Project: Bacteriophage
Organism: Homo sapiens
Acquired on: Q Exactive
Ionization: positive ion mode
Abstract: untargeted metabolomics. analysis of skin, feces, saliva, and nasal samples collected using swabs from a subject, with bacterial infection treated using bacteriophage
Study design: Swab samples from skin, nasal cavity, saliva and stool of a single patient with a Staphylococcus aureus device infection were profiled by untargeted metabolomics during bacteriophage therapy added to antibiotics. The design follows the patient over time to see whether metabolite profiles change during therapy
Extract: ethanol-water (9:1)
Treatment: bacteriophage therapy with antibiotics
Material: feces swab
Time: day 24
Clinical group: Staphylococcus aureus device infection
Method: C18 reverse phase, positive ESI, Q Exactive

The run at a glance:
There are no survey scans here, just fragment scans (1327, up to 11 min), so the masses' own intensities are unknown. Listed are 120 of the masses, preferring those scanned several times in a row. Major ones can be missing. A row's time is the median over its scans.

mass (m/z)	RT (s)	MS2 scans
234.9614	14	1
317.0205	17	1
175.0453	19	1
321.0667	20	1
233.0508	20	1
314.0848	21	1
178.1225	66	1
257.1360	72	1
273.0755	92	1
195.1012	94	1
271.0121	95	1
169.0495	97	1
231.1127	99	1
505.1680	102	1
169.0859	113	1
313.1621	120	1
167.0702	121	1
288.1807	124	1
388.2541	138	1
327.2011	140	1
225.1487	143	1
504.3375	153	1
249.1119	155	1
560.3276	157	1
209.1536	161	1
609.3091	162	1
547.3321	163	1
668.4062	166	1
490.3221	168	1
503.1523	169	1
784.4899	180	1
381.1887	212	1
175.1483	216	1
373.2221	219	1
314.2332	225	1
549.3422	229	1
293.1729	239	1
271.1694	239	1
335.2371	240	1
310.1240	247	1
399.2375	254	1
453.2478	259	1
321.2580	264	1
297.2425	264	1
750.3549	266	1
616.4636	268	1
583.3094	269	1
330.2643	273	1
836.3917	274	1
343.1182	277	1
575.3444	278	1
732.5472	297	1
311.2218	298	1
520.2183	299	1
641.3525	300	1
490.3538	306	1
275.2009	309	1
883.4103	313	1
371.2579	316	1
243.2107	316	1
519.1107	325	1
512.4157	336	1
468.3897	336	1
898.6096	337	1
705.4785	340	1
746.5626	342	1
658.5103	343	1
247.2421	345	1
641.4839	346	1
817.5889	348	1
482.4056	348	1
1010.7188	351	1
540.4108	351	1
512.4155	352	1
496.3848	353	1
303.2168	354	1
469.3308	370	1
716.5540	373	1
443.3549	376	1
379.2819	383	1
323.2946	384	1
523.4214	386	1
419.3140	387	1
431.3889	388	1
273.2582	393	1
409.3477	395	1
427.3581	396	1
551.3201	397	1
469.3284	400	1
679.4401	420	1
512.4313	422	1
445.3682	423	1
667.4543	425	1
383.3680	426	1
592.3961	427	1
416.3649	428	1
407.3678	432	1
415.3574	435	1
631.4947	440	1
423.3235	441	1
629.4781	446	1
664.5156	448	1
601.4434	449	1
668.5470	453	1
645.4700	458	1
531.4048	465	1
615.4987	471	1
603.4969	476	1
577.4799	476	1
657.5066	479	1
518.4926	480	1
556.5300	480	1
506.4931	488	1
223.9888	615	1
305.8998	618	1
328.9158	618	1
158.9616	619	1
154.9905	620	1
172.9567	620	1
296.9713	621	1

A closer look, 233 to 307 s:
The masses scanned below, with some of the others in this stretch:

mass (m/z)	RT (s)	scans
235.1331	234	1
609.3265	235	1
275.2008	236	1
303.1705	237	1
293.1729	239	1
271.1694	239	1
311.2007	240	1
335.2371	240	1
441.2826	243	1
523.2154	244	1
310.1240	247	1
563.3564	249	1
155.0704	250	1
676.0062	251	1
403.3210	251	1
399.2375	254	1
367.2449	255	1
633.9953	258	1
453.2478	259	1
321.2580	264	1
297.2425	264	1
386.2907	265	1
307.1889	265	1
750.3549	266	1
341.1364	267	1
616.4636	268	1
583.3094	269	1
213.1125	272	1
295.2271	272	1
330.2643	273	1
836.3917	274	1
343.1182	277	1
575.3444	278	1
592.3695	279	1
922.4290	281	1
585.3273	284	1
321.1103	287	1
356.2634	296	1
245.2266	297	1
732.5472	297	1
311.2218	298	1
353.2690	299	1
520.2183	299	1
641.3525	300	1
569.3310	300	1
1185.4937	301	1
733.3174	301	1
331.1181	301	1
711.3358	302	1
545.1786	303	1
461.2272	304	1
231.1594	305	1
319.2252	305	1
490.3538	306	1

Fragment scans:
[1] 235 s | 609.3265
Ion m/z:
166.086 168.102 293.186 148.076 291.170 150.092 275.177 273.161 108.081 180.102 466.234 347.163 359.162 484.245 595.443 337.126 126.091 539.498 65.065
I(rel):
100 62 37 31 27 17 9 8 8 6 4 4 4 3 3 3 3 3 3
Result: Ion C33H45N4O7+, likely [M+H]+ of C33H44N4O7; structure open. Estimated probability 0.88. Likely class: Tetrapyrroles and derivatives.
Possible structures for C33H44N4O7 [M+H]+ (probability):
- CCC1=C(C)C(Cc2[nH]c(Cc3[nH]c(CC4NC(=O)C(C)=C4CCO)c(C)c3CCC(=O)O)c(CCC(=O)O)c2C)NC1=O, p=0.10
- other, p=0.90
Fragment ions:
- 108.081 C7H10N+
- 148.076 C9H10NO+
- 150.092 C9H12NO+
- 166.086 C9H12NO2+
- 168.102 C9H14NO2+
- 180.102 C10H14NO2+
- 273.161 C16H21N2O2+
- 275.177 C16H23N2O2+
- 291.170 C16H23N2O3+
- 293.186 C16H25N2O3+
- 466.234 C26H32N3O5+

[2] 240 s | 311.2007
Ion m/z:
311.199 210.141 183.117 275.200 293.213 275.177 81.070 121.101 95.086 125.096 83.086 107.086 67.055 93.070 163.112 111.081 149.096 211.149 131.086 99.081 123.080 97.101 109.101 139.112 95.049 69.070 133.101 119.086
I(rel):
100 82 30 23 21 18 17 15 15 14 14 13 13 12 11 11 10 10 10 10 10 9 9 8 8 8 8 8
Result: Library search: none. Formula candidates: C21H27O2+ 0.80. If C21H27O2+: fragment formulas: 211.149 C16H19+, 183.117 C14H15+, 163.112 C11H15O+, 149.096 C10H13O+, 139.112 C9H15O+, 133.101 C10H13+, 131.086 C10H11+, 125.096 C8H13O+, 123.080 C8H11O+, 121.101 C9H13+, 119.086 C9H11+, 111.081 C7H11O+, 109.101 C8H13+, 107.086 C8H11+, 99.081 C6H11O+, 97.101 C7H13+, 95.086 C7H11+, 95.049 C6H7O+, 93.070 C7H9+, 83.086 C6H11+, 81.070 C6H9+, 69.070 C5H9+, 67.055 C5H7+.

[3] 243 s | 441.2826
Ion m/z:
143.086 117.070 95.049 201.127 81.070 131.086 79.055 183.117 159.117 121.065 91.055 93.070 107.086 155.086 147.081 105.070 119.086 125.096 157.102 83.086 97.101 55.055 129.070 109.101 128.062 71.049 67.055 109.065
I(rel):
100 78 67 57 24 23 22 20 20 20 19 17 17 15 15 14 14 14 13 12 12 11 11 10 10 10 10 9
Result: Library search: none. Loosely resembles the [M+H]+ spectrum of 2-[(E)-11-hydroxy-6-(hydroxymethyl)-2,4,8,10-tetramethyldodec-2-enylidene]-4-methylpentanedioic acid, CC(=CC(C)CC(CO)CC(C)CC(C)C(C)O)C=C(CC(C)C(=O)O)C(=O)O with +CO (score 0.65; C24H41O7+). Formula candidates: C22H42NaO7+ 0.22. Small ions: 159.117 C12H15+, 157.102 C12H13+, 155.086 C12H11+, 143.086 C11H11+, 131.086 C10H11+, 129.070 C10H9+, 125.096 C8H13O+, 121.065 C8H9O+, 119.086 C9H11+, 117.070 C9H9+, 109.101 C8H13+, 109.065 C7H9O+, 107.086 C8H11+, 105.070 C8H9+, 97.101 C7H13+, 95.049 C6H7O+, 93.070 C7H9+, 91.055 C7H7+, 83.086 C6H11+, 81.070 C6H9+, 79.055 C6H7+, 71.049 C4H7O+, 67.055 C5H7+, 55.055 C4H7+. Commonly read as 91.055 (benzyl or tropylium), though other structures fit.

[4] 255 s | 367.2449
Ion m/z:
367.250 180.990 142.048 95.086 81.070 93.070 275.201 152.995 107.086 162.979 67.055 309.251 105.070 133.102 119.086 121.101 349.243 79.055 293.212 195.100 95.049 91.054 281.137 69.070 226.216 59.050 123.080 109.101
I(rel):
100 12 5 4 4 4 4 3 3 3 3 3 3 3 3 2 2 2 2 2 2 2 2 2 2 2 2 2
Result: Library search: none. Formula: undetermined. Small ions: 133.102 C10H13+, 121.101 C9H13+, 119.086 C9H11+, 109.101 C8H13+, 107.086 C8H11+, 105.070 C8H9+, 95.086 C7H11+, 95.049 C6H7O+, 93.070 C7H9+, 91.054 C7H7+, 81.070 C6H9+, 79.055 C6H7+, 69.070 C5H9+, 67.055 C5H7+, 59.050 C3H7O+. Commonly read as 91.054 (benzyl or tropylium), though other structures fit.

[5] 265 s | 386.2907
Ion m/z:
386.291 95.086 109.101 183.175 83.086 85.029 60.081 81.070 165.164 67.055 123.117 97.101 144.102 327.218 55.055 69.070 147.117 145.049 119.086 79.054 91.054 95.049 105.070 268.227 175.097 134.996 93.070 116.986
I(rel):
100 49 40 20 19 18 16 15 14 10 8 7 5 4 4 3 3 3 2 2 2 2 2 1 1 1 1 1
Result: Ion C21H40NO5+, likely [M+H]+ of C21H39NO5; structure open. Estimated probability 0.82.
Fragment ions:
- 55.055 C4H7+
- 60.081 C3H10N+
- 67.055 C5H7+
- 69.070 C5H9+
- 81.070 C6H9+
- 83.086 C6H11+
- 85.029 C4H5O2+
- 95.086 C7H11+
- 97.101 C7H13+
- 109.101 C8H13+
- 123.117 C9H15+
- 144.102 C7H14NO2+
- 145.049 C6H9O4+
- 147.117 C11H15+
- 165.164 C12H21+
- 183.175 C12H23O+
- 327.218 C18H31O5+ (C3H9N lost)
- 386.291 C21H40NO5+ precursor

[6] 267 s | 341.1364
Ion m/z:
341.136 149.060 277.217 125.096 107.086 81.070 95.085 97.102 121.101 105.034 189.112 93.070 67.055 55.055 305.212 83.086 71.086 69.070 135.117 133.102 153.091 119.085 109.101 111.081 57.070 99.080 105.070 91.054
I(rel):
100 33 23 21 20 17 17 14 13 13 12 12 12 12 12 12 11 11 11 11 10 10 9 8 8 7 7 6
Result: Tentative composition C18H22NaO5+. Another ion of the same compound would help confirm this. Estimated probability 0.72.
Fragment ions:
- 55.055 C4H7+
- 57.070 C4H9+
- 67.055 C5H7+
- 69.070 C5H9+
- 71.086 C5H11+
- 81.070 C6H9+
- 83.086 C6H11+
- 91.054 C7H7+
- 93.070 C7H9+
- 95.085 C7H11+
- 97.102 C7H13+
- 99.080 C6H11O+
- 105.034 C7H5O+
- 105.070 C8H9+
- 107.086 C8H11+
- 109.101 C8H13+
- 111.081 C7H11O+
- 119.085 C9H11+
- 121.101 C9H13+
- 125.096 C8H13O+
- 133.102 C10H13+
- 135.117 C10H15+
- 149.060 C9H9O2+
- 153.091 C9H13O2+
- 189.112 C9H17O4+
- 341.136 C18H22NaO5+ precursor

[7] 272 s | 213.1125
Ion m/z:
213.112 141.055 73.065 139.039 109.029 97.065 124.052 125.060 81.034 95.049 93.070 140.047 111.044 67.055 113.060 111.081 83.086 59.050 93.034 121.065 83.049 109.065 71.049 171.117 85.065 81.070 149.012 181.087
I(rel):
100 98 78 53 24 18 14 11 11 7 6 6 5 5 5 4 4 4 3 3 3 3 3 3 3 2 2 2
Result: Ion C11H17O4+, likely [M+H]+ of C11H16O4; structure open. Estimated probability 0.83.
Fragment ions:
- 67.055 C5H7+
- 73.065 C4H9O+
- 81.034 C5H5O+
- 93.070 C7H9+
- 95.049 C6H7O+
- 97.065 C6H9O+
- 109.029 C6H5O2+
- 111.044 C6H7O2+
- 113.060 C6H9O2+
- 124.052 C7H8O2+•
- 125.060 C7H9O2+ (C4H8O2 lost)
- 139.039 C7H7O3+ (C4H10O lost)
- 141.055 C7H9O3+ (C4H8O lost)
- 213.112 C11H17O4+ precursor

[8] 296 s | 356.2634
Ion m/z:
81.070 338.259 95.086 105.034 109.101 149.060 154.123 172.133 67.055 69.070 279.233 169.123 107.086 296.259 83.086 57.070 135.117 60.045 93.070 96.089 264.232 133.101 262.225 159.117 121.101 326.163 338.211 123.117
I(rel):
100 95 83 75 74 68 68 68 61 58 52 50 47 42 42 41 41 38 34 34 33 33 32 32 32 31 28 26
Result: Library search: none. Formula: undetermined. Small ions: 172.133 C9H18NO2+, 169.123 C10H17O2+, 154.123 C9H16NO+, 135.117 C10H15+, 133.101 C10H13+, 123.117 C9H15+, 121.101 C9H13+, 109.101 C8H13+, 107.086 C8H11+, 95.086 C7H11+, 93.070 C7H9+, 83.086 C6H11+, 81.070 C6H9+, 69.070 C5H9+, 67.055 C5H7+, 60.045 C2H6NO+, 57.070 C4H9+.

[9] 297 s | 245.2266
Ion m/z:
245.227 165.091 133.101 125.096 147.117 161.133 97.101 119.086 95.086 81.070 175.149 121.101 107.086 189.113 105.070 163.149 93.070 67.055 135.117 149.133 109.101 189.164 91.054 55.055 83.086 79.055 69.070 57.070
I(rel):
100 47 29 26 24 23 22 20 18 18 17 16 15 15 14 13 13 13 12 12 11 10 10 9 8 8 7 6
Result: Composition C18H29+; not identified further. Estimated probability 1.00.
Possible structures for C18H30O [M+H-H2O]+ (probability):
- octadeca-7,9,12,15-tetraen-6-ol, CCC=CCC=CCC=CC=CC(O)CCCCC, p=0.34
- octadeca-3,6,10,12-tetraen-9-ol, CCC=CCC=CCC(O)C=CC=CCCCCC, p=0.06
- octadeca-4,6,9,12-tetraen-3-ol, CCCCCC=CCC=CCC=CC=CC(O)CC, p=0.04
- other, p=0.56
Fragment ions:
- 55.055 C4H7+
- 57.070 C4H9+
- 67.055 C5H7+
- 69.070 C5H9+
- 79.055 C6H7+
- 81.070 C6H9+
- 83.086 C6H11+
- 91.054 C7H7+
- 93.070 C7H9+
- 95.086 C7H11+
- 97.101 C7H13+
- 105.070 C8H9+
- 107.086 C8H11+
- 109.101 C8H13+
- 119.086 C9H11+
- 121.101 C9H13+
- 133.101 C10H13+
- 135.117 C10H15+
- 147.117 C11H15+ (C7H14 lost)
- 149.133 C11H17+ (C7H12 lost)
- 161.133 C12H17+ (C6H12 lost)
- 163.149 C12H19+ (C6H10 lost)
- 175.149 C13H19+ (C5H10 lost)
- 189.164 C14H21+ (C4H8 lost)
- 245.227 C18H29+ precursor

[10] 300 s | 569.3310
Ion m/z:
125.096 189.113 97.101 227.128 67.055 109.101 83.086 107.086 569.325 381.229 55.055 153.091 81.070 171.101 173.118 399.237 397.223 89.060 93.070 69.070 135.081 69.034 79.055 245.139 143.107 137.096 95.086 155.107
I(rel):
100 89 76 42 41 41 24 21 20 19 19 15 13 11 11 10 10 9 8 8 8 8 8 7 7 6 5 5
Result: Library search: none. Formula candidates: C30H49O10+ 0.65; C28H50NaO10+ 0.11. If C30H49O10+: peaks explained: 399.237 C21H35O7+, 397.223 C21H33O7+, 381.229 C21H33O6+, 245.139 C12H21O5+, 227.128 C12H19O4+, 189.113 C9H17O4+, 173.118 C9H17O3+, 171.101 C9H15O3+, 155.107 C9H15O2+, 153.091 C9H13O2+, 143.107 C8H15O2+, 137.096 C9H13O+, 135.081 C9H11O+, 125.096 C8H13O+, 109.101 C8H13+, 107.086 C8H11+, 97.101 C7H13+, 95.086 C7H11+, 93.070 C7H9+, 89.060 C4H9O2+, 83.086 C6H11+, 81.070 C6H9+, 79.055 C6H7+, 69.070 C5H9+, 69.034 C4H5O+, 67.055 C5H7+, 55.055 C4H7+.

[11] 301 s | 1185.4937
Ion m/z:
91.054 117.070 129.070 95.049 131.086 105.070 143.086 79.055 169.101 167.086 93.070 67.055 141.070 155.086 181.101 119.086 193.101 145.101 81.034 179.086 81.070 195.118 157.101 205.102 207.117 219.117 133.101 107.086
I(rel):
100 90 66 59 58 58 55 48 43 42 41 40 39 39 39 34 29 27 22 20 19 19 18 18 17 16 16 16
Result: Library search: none. Formula: undetermined. Small ions: 169.101 C13H13+, 157.101 C12H13+, 155.086 C12H11+, 145.101 C11H13+, 143.086 C11H11+, 141.070 C11H9+, 133.101 C10H13+, 131.086 C10H11+, 129.070 C10H9+, 119.086 C9H11+, 117.070 C9H9+, 107.086 C8H11+, 105.070 C8H9+, 95.049 C6H7O+, 93.070 C7H9+, 91.054 C7H7+, 81.070 C6H9+, 81.034 C5H5O+, 79.055 C6H7+, 67.055 C5H7+. Commonly read as 91.054 (benzyl or tropylium), though other structures fit.

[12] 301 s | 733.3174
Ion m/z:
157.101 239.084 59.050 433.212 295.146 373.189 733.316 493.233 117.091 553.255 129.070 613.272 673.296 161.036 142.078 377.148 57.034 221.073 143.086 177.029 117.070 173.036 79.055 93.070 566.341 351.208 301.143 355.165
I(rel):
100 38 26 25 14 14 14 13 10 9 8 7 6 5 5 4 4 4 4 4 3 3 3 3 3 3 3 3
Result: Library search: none. Formula: undetermined. Small ions: 157.101 C12H13+, 129.070 C10H9+, 117.091 C6H13O2+, 59.050 C3H7O+.

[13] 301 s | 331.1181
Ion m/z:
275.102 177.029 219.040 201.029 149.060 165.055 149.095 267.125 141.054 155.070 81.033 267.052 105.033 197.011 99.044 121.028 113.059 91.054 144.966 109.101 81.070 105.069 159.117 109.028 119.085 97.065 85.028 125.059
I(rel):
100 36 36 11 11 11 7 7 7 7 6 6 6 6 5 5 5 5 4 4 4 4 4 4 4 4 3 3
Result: Tentative composition C18H19O6+. This spectrum alone may not be enough to confirm it.

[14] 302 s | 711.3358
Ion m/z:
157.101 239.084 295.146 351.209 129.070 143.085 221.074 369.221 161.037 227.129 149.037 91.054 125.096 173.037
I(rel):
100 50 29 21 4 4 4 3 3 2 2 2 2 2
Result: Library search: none. Formula candidates: C32H56O15P+ 0.31; C37H52NaO12+ 0.12. Small ions: 157.101 C12H13+.

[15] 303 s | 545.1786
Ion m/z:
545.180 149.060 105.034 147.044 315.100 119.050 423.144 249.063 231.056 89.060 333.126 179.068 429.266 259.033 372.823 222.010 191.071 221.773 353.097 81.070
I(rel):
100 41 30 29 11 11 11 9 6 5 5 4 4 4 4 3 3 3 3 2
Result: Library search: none. Formula: undetermined. Small ions: 89.060 C4H9O2+, 81.070 C6H9+.

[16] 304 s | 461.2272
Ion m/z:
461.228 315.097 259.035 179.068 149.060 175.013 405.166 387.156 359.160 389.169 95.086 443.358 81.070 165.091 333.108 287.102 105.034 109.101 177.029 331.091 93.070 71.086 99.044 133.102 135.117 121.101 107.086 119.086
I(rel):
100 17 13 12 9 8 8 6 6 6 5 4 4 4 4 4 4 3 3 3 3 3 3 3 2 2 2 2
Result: Tentative composition C20H39NaO8P+. Another ion of the same compound would help confirm this. Estimated probability 0.70.
Fragment ions:
- 71.086 C5H11+
- 81.070 C6H9+
- 93.070 C7H9+
- 95.086 C7H11+
- 99.044 C5H7O2+
- 105.034 C7H5O+
- 107.086 C8H11+
- 109.101 C8H13+
- 119.086 C9H11+
- 121.101 C9H13+
- 133.102 C10H13+
- 135.117 C10H15+
- 149.060 C9H9O2+
- 165.091 C10H13O2+
- 175.013 C4H9NaO4P+
- 177.029 C4H11NaO4P+
- 179.068 C8H12NaO3+
- 259.035 C8H13NaO6P+
- 287.102 C11H21NaO5P+
- 315.097 C12H21NaO6P+
- 331.091 C12H21NaO7P+
- 333.108 C12H23NaO7P+
- 359.160 C15H29NaO6P+
- 387.156 C16H29NaO7P+ (C4H10O lost)
- 389.169 C16H31NaO7P+ (C4H8O lost)
- 405.166 C16H31NaO8P+ (C4H8 lost)
- 461.228 C20H39NaO8P+ precursor

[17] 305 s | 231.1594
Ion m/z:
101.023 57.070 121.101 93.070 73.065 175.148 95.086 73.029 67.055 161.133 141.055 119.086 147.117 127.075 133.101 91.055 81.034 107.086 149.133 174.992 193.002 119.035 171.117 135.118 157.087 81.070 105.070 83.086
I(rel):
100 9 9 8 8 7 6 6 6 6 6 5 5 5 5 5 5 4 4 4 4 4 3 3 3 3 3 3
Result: Tentatively Dibutyl succinate, CCCCOC(=O)CCC(=O)OCCCC (C12H22O4, [M+H]+). Estimated probability 0.55. Likely class: Fatty Acyls.
Possible structures for C12H22O4 [M+H]+ (probability):
- Dibutyl succinate, CCCCOC(=O)CCC(=O)OCCCC, p=0.55
- bis(2-methylpropyl) 2-methylpropanedioate, CC(C)COC(=O)C(C)C(=O)OCC(C)C, p=0.04
- other, p=0.41
Fragment ions:
- 57.070 C4H9+
- 67.055 C5H7+
- 73.029 C3H5O2+
- 73.065 C4H9O+
- 81.034 C5H5O+
- 91.055 C7H7+
- 93.070 C7H9+
- 95.086 C7H11+
- 101.023 C4H5O3+
- 107.086 C8H11+
- 119.086 C9H11+
- 121.101 C9H13+
- 127.075 C7H11O2+
- 133.101 C10H13+
- 147.117 C11H15+
- 149.133 C11H17+

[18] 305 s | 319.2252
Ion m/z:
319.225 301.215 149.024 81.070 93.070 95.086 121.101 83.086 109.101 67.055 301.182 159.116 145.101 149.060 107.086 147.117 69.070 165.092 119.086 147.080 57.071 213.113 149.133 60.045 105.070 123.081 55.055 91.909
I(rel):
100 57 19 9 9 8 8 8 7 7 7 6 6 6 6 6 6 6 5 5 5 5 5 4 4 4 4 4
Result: Tentative composition C18H32NaO3+. Estimated probability 0.66.
Fragment ions:
- 55.055 C4H7+
- 57.071 C4H9+
- 67.055 C5H7+
- 69.070 C5H9+
- 81.070 C6H9+
- 83.086 C6H11+
- 93.070 C7H9+
- 95.086 C7H11+
- 105.070 C8H9+
- 107.086 C8H11+
- 109.101 C8H13+
- 119.086 C9H11+
- 121.101 C9H13+
- 123.081 C8H11O+
- 145.101 C11H13+
- 147.080 C10H11O+
- 147.117 C11H15+
- 149.133 C11H17+
- 159.116 C12H15+
- 301.215 C18H30NaO2+ (H2O lost)
- 319.225 C18H32NaO3+ precursor

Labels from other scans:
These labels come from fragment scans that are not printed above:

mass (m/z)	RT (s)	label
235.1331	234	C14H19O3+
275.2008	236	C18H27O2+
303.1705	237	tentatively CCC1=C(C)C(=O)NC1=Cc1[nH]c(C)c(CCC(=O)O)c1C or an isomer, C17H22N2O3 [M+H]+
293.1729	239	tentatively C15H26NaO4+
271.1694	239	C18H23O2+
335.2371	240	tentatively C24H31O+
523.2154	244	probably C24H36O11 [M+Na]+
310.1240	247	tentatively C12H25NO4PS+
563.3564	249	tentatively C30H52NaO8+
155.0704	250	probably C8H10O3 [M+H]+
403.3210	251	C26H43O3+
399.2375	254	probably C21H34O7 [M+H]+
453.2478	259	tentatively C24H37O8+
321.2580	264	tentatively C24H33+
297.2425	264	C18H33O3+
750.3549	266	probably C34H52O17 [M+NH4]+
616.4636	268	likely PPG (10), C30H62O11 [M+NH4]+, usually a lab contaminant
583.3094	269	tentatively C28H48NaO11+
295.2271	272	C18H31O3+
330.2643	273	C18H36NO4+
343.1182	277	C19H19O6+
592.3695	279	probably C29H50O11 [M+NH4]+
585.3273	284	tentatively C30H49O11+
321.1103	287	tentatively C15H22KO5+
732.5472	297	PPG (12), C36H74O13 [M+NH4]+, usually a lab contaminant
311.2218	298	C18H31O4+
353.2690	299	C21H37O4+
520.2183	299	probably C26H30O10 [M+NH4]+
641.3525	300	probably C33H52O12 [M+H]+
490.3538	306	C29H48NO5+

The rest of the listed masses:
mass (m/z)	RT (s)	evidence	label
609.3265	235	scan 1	probably C33H44N4O7 [M+H]+
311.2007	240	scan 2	unknown
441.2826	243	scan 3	unknown
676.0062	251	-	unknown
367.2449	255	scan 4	unknown
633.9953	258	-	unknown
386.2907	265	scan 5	probably C21H39NO5 [M+H]+
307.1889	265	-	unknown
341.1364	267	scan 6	tentatively C18H22NaO5+
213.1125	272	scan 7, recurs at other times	probably C11H16O4 [M+H]+ (perhaps background, or a peak's tail)
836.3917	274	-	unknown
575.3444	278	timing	probably [M+H]+ of the molecule that gives 592.3695 (C29H50O11)
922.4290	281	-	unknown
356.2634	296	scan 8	unknown
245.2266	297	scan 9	C18H29+
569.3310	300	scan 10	unknown
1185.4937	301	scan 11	unknown
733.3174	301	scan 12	unknown
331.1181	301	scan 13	tentatively C18H19O6+
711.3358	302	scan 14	unknown
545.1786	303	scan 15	unknown
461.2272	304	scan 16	tentatively C20H39NaO8P+
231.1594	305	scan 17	tentatively Dibutyl succinate, C12H22O4 [M+H]+, usually a lab contaminant
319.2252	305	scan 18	tentatively C18H32NaO3+

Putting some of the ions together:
- At 279 s, 2 masses probably come from one molecule, C29H50O11: 592.3695 [M+NH4]+ and 575.3444 [M+H]+.